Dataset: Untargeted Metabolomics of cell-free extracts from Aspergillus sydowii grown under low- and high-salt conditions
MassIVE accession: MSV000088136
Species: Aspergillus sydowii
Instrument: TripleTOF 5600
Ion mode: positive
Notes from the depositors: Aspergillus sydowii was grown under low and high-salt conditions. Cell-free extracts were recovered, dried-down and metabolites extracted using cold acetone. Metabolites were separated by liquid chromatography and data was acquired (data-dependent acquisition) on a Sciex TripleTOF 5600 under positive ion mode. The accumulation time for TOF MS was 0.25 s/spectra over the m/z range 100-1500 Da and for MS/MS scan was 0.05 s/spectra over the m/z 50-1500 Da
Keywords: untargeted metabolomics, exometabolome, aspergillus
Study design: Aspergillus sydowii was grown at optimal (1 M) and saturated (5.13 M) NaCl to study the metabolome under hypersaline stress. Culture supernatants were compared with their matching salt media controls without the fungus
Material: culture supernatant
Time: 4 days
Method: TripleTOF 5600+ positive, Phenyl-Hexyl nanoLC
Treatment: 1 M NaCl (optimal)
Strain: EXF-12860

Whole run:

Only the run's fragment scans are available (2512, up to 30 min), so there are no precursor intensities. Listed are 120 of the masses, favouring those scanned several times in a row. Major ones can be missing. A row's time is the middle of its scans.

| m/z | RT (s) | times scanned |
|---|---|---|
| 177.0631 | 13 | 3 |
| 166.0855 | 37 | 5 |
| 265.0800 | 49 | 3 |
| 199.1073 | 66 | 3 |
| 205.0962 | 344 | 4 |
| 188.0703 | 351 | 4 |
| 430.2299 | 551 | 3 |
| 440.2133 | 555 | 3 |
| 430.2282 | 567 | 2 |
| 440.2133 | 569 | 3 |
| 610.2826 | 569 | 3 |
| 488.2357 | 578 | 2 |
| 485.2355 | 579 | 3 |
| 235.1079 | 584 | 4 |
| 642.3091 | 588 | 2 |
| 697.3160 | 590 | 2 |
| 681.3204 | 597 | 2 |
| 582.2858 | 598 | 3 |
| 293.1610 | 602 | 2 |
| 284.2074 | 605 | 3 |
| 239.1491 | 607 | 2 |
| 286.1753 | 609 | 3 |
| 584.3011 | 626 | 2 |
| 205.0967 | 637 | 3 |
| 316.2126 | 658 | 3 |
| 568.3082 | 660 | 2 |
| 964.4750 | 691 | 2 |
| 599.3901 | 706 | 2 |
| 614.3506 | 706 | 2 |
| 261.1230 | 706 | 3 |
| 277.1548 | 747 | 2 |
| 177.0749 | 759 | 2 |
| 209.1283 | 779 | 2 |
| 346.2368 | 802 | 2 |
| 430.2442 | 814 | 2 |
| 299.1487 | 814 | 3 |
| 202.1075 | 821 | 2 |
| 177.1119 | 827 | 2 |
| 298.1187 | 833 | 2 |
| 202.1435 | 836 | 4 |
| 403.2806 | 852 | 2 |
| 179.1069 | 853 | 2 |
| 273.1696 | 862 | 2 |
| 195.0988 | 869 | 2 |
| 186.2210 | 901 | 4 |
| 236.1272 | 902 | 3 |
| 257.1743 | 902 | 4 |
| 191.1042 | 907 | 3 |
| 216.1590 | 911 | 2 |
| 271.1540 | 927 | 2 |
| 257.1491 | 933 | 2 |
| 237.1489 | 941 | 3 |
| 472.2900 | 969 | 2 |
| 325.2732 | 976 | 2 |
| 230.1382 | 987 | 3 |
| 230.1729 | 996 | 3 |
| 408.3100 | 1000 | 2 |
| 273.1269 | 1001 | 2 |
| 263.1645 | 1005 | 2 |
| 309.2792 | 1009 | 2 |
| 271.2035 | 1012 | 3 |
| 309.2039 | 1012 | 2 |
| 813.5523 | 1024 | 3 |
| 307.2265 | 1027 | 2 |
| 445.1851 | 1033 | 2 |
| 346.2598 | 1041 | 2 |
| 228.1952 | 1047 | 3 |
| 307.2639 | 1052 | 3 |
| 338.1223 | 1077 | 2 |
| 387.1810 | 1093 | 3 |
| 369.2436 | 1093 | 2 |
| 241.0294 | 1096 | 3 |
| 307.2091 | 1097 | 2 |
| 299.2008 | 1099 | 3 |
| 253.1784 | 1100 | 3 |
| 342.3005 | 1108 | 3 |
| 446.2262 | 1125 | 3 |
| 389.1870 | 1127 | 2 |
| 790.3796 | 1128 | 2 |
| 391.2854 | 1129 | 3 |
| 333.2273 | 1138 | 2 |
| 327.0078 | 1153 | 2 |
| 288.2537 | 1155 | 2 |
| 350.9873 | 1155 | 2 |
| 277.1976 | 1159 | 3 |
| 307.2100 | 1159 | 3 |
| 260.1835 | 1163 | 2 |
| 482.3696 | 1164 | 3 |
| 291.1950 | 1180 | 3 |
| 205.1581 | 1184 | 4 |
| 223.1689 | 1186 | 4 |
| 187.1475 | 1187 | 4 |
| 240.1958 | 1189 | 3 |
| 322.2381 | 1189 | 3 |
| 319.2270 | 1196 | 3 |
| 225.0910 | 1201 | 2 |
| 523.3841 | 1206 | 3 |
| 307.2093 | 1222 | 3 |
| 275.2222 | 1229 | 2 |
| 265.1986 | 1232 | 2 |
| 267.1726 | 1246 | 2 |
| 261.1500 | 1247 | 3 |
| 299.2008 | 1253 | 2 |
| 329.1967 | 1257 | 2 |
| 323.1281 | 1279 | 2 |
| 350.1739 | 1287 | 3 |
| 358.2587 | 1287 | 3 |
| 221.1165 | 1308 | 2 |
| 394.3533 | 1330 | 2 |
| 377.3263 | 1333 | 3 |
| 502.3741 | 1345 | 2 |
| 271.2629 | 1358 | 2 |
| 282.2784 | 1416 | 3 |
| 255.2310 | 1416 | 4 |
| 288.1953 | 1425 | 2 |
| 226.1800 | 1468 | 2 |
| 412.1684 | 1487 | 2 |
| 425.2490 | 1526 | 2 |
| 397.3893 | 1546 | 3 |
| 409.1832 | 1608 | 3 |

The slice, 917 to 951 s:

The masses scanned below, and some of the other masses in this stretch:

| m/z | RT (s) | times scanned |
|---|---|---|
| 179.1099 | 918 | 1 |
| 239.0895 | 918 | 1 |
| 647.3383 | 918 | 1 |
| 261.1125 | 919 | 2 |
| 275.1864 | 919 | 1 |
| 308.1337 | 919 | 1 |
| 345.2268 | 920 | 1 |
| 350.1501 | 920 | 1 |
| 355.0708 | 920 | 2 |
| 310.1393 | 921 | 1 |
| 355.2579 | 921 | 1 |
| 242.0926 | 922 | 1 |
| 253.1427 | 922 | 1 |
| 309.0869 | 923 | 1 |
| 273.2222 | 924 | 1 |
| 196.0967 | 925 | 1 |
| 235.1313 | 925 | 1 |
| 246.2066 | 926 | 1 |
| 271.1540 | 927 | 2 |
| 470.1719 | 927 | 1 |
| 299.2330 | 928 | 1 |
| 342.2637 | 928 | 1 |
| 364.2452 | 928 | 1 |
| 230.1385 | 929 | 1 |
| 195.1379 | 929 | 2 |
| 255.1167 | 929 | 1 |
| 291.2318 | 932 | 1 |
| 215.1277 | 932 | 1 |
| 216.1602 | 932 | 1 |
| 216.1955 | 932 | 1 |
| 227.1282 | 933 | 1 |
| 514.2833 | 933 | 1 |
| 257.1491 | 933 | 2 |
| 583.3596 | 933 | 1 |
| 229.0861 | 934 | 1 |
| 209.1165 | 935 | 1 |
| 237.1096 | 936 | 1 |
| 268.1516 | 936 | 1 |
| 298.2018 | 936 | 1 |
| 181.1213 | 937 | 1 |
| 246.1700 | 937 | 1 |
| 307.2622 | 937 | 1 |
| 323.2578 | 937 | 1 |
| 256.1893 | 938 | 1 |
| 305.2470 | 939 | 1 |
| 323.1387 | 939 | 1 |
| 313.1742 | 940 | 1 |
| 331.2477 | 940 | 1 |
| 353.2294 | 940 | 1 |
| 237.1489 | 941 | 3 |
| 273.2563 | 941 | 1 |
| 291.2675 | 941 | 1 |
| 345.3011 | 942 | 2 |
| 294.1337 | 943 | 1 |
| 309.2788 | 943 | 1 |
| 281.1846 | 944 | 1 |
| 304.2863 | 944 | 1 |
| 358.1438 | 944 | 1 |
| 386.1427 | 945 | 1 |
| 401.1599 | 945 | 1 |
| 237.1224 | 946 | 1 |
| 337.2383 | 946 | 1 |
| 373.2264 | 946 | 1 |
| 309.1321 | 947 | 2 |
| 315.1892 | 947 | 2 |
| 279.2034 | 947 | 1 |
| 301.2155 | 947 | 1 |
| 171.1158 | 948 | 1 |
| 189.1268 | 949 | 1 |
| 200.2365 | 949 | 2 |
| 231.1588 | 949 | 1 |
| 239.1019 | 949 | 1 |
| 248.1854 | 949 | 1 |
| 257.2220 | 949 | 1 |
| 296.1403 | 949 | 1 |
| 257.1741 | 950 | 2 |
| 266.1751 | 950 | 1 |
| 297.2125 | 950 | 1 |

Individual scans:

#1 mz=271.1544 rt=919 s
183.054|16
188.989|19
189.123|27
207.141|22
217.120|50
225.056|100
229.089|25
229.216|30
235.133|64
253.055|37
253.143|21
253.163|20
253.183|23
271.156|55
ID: Assigned ions: 253.143 C14H21O4+, 235.133 C14H19O3+. Ion formula probably C14H23O5+.

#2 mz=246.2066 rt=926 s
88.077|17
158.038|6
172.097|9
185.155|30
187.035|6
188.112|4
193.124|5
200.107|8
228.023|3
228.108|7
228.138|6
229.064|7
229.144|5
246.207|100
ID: Ion formula probably C13H28NO3+.

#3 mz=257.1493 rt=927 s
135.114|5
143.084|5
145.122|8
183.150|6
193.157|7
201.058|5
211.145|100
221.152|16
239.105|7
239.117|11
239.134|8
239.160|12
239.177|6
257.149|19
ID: Assigned product ions: 211.145 C11H19N2O2+, 183.150 C10H19N2O+, 145.122 C8H17O2+, 135.114 C5H15N2O2+. C12H21N2O4+; most likely C12H20N2O4 as [M+H]+. No structure assigned. Estimated probability 0.79. Likely class: Carboxylic acids and derivatives.
Possible structures for C12H20N2O4 [M+H]+ (probability):
2-amino-3-(4-hexyl-3-oxo-1,2-oxazol-5-yl)propanoic acid, CCCCCCc1c(CC(N)C(=O)O)o[nH]c1=O: 0.38
none of these: 0.62

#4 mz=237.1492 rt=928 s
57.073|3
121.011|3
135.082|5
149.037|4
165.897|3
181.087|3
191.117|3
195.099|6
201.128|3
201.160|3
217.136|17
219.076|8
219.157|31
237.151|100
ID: Ion formula probably C14H21O3+. May be an in-source fragment.

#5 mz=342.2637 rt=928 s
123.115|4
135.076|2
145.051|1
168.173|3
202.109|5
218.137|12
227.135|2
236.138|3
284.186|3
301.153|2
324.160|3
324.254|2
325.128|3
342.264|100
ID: Formula candidates: C19H36NO4+ 0.74. Top candidate: [M+H]+ of C19H35NO4. Neutral losses: H2O to 324.254. Low-mass fragments fit 168.173 C11H22N+.

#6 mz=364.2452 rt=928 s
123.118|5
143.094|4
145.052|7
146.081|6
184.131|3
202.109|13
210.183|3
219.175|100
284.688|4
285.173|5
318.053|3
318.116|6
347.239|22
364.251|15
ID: Ion formula probably C21H34NO4+. A better scan would help confirm this. Estimated probability 0.87.

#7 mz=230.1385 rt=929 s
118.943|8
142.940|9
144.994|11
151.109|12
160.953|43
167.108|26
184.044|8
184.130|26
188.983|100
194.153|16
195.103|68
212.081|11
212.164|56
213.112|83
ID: Neutral losses: NH3 to 213.112, H2O + NH3 to 195.103.

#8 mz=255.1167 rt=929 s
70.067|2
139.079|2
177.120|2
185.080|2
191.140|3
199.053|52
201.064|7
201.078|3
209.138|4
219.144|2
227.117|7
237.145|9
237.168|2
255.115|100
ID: Composition C12H19N2O2S+; not identified further. A better scan would help confirm this. Estimated probability 0.97.

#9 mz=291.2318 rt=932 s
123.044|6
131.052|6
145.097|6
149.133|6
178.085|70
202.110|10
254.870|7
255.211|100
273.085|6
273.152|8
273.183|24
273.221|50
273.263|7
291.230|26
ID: Assigned product ions: 273.221 C19H29O+, 255.211 C19H27+, 149.133 C11H17+, 123.044 C7H7O2+. C19H31O2+; most likely C19H30O2 as [M+H]+. No structure assigned. Estimated probability 0.73. Likely class: Steroids and steroid derivatives.

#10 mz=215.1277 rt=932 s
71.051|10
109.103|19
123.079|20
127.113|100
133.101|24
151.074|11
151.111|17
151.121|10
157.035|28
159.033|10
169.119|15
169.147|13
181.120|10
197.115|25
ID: Formula candidates: C11H19O4+ 0.85. Top candidate: [M+H]+ of C11H18O4. Assuming C11H19O4+: fragments: 133.101 C10H13+, 127.113 C8H15O+. Neutral losses: CH2O2 + H2O to 151.111.

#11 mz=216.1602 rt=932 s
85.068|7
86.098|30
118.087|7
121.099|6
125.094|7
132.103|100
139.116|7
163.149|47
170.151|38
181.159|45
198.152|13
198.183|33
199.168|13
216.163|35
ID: Fragment formulas: 132.103 C6H14NO2+, 118.087 C5H12NO2+, 86.098 C5H12N+. C11H22NO3+; most likely C11H21NO3 as [M+H]+. No structure assigned.

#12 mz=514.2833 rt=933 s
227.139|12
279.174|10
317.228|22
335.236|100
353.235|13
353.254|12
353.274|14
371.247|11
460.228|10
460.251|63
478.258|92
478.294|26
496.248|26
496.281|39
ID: C26H44NO7S+; most likely C26H43NO7S as [M+H]+. No structure assigned. Estimated probability 0.70. Likely class: Steroids and steroid derivatives.
Possible structures for C26H43NO7S [M+H]+ (probability):
7-oxo-taurodeoxycholate, CC(CCC(=O)NCCS(=O)(=O)O)C1CCC2C3C(=O)CC4CC(O)CCC4(C)C3CC(O)C12C: 0.38
CC(CCC(=O)NCCS(=O)(=O)O)C1CCC23C4C(CC(O)C12C)C1(C)CCC(O)CC1CC43O: 0.04
none of these: 0.58

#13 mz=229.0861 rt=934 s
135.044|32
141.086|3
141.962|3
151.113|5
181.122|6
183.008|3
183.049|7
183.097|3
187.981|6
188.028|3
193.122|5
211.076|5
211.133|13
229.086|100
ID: Assigned ions: 211.076 C14H11O2+, 135.044 C8H7O2+. Ion formula probably C14H13O3+.

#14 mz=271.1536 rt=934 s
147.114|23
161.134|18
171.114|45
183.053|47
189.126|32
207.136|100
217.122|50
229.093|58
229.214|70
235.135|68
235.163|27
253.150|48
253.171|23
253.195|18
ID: Ion formula probably C14H23O5+.

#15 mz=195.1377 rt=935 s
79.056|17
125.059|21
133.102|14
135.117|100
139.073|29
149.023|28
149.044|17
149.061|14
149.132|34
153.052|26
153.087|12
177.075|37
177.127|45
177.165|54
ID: Neutral losses: H2O to 177.127, CH2O2 to 149.132, C2H4O2 to 135.117. Low-mass fragments fit 133.102 C10H13+.

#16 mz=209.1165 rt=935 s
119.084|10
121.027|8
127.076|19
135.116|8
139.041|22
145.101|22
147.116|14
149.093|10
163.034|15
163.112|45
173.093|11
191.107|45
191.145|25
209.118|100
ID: Fragment formulas: 191.107 C12H15O2+, 163.112 C11H15O+, 145.101 C11H13+. C12H17O3+; most likely C12H16O3 as [M+H]+. No structure assigned. Estimated probability 0.78.

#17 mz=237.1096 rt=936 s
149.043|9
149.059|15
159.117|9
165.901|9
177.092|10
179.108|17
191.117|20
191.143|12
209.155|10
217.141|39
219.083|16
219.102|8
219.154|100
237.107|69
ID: Ion formula probably C13H17O4+. This spectrum alone may not be enough to confirm it.

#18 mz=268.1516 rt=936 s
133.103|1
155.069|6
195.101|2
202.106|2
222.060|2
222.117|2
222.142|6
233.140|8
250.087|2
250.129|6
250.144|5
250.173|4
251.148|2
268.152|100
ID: Formula candidates: C12H21F3NO2+ 0.12.

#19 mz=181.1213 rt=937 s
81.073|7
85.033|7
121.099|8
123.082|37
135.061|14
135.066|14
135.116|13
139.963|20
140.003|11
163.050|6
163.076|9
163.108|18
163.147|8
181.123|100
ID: Ion formula probably C11H17O2+.

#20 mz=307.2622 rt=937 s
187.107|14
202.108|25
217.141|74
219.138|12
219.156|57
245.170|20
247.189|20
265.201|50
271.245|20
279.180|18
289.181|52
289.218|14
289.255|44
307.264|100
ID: Ion formula probably C20H35O2+.

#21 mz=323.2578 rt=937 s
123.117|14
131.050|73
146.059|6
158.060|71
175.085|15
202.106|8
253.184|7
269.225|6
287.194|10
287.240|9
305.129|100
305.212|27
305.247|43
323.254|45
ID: Ion formula probably C20H35O3+. Another ion of the same compound would help confirm this.

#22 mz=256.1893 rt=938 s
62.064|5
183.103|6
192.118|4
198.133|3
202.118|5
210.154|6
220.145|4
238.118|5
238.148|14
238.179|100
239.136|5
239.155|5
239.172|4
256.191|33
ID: Ion formula probably C14H26NO3+. Estimated probability 0.55.

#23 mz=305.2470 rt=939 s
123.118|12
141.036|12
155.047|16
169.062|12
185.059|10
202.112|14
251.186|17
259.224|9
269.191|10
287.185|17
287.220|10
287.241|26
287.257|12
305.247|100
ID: Ion formula probably C20H33O2+.

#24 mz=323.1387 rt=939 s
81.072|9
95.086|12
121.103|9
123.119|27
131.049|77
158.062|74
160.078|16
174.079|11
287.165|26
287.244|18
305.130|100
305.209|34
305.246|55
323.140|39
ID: Neutral losses: H2O to 305.130. Low-mass fragments fit 121.103 C9H13+, 95.086 C7H11+.

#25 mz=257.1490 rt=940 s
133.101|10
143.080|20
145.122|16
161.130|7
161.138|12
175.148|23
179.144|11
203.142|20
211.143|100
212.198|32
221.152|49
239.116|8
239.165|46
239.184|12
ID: Ion formula probably C12H21N2O4+. A better scan would help confirm this.

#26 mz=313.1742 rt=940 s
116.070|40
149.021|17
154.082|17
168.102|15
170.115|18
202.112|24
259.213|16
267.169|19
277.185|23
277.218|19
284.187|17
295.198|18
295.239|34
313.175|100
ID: Neutral losses: CH2O2 to 267.169. Low-mass fragments fit 116.070 C5H10NO2+.

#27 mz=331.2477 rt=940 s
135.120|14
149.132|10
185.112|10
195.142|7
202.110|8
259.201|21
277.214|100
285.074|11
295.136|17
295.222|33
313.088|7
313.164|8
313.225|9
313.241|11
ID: Peaks explained: 313.241 C18H33O4+, 277.214 C18H29O2+. C18H35O5+; most likely C18H34O5 as [M+H]+. No structure assigned. Estimated probability 0.70.

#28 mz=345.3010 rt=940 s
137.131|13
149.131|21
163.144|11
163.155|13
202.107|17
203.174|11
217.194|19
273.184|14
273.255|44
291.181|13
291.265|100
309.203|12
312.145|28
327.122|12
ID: Ion formula probably C20H41O4+.

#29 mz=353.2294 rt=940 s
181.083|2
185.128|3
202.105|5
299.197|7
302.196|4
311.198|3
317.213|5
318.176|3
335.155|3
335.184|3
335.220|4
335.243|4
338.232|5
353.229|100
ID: Elutes with scan 27, and together they fit one molecule, C18H34O5, as [M+H]+ there and [M+Na]+ here. Going by this scan only: Neutral losses: H2O to 335.220, 3 H2O to 299.197.

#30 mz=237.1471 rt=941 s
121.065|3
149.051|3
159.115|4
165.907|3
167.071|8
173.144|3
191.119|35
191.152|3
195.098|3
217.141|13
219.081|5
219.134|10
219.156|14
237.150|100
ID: Ion formula probably C14H21O3+. A better scan would help confirm this.

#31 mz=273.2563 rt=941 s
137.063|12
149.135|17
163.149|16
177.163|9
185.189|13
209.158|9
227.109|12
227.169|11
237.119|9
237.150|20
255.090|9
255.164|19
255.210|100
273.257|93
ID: Ion formula probably C20H33+. Another ion of the same compound would help confirm this.

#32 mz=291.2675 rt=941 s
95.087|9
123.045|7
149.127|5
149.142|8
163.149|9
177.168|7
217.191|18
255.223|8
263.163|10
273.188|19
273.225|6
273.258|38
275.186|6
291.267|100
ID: Composition C20H35O+; not identified further.

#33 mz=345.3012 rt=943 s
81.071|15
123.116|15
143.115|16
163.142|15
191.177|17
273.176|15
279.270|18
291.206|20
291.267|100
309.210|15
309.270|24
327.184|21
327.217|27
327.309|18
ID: Formula candidates: C20H41O4+ 0.16. Low-mass fragments fit 81.071 C6H9+.

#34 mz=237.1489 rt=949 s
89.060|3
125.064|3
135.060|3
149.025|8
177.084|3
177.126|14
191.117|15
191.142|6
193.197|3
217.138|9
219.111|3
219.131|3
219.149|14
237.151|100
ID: Ion formula probably C14H21O3+.

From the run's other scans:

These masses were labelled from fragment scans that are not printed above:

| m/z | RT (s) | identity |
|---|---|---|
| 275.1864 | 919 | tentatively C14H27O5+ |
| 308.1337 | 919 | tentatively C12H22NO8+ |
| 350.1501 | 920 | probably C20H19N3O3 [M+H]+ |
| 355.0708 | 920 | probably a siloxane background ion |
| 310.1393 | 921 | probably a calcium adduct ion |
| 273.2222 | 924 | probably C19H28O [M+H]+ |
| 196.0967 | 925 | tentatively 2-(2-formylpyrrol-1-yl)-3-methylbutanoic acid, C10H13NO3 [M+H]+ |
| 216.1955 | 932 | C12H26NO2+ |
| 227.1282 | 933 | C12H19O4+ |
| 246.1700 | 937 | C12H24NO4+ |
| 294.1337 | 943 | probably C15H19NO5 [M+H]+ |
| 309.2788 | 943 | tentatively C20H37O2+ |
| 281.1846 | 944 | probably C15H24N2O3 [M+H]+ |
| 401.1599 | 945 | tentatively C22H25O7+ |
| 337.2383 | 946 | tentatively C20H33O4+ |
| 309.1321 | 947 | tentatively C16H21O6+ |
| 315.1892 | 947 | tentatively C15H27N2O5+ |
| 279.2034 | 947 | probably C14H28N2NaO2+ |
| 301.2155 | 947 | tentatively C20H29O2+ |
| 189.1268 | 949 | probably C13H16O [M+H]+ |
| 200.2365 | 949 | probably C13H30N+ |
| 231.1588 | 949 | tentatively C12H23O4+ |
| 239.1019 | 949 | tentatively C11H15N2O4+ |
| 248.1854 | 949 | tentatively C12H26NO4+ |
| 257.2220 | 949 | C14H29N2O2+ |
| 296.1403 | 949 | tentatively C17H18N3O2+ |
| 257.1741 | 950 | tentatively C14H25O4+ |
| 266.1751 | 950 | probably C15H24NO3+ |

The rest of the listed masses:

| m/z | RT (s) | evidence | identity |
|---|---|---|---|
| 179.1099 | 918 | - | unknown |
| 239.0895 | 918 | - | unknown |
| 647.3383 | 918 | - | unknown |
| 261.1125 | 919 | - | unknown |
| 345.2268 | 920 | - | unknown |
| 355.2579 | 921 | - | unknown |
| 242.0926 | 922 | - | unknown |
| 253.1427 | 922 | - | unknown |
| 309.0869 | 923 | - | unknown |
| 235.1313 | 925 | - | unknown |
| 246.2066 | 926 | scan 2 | tentatively C13H28NO3+ |
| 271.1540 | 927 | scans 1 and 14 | tentatively C14H23O5+ |
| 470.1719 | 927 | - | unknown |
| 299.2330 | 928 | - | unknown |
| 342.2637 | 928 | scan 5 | unknown |
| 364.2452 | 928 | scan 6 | tentatively C21H34NO4+ |
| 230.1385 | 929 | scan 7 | unknown |
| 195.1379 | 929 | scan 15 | unknown |
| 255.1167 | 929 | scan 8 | probably C12H19N2O2S+ |
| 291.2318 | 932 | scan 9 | probably C19H30O2 [M+H]+ |
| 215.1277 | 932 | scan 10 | unknown |
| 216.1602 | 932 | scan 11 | probably C11H21NO3 [M+H]+ |
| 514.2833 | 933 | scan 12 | probably C26H43NO7S [M+H]+ |
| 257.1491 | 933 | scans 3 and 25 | probably C12H20N2O4 [M+H]+ |
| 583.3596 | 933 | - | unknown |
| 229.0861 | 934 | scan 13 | tentatively C14H13O3+ |
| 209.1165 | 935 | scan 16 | probably C12H16O3 [M+H]+ |
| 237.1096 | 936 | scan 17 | tentatively C13H17O4+ |
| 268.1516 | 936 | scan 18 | unknown |
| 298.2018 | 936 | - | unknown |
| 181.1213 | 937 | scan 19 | tentatively C11H17O2+ |
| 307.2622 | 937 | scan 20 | tentatively C20H35O2+ |
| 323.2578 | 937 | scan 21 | tentatively C20H35O3+ |
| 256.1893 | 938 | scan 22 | tentatively C14H26NO3+ |
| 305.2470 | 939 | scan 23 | tentatively C20H33O2+ |
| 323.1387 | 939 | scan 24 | unknown |
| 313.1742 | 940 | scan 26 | unknown |
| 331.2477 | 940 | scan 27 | probably C18H34O5 [M+H]+ |
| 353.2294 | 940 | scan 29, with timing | probably [M+Na]+ of the molecule that gives 331.2477 (C18H34O5) |
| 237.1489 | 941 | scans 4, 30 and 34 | tentatively C14H21O3+ |
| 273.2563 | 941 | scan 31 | tentatively C20H33+ |
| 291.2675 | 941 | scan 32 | probably C20H35O+ |
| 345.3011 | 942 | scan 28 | tentatively C20H41O4+ |
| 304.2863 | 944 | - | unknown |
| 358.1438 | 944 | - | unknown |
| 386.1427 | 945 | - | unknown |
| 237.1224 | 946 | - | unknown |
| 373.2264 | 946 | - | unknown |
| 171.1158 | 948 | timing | probably [M+H-H2O]+ of the molecule that gives 189.1268 (C13H16O) |
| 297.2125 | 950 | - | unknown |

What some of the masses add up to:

- At 940 s, 2 masses probably come from one molecule, C18H34O5: 331.2477 [M+H]+ and 353.2294 [M+Na]+.
- At 949 s, 2 masses probably come from one molecule, C13H16O: 189.1268 [M+H]+ and 171.1158 [M+H-H2O]+.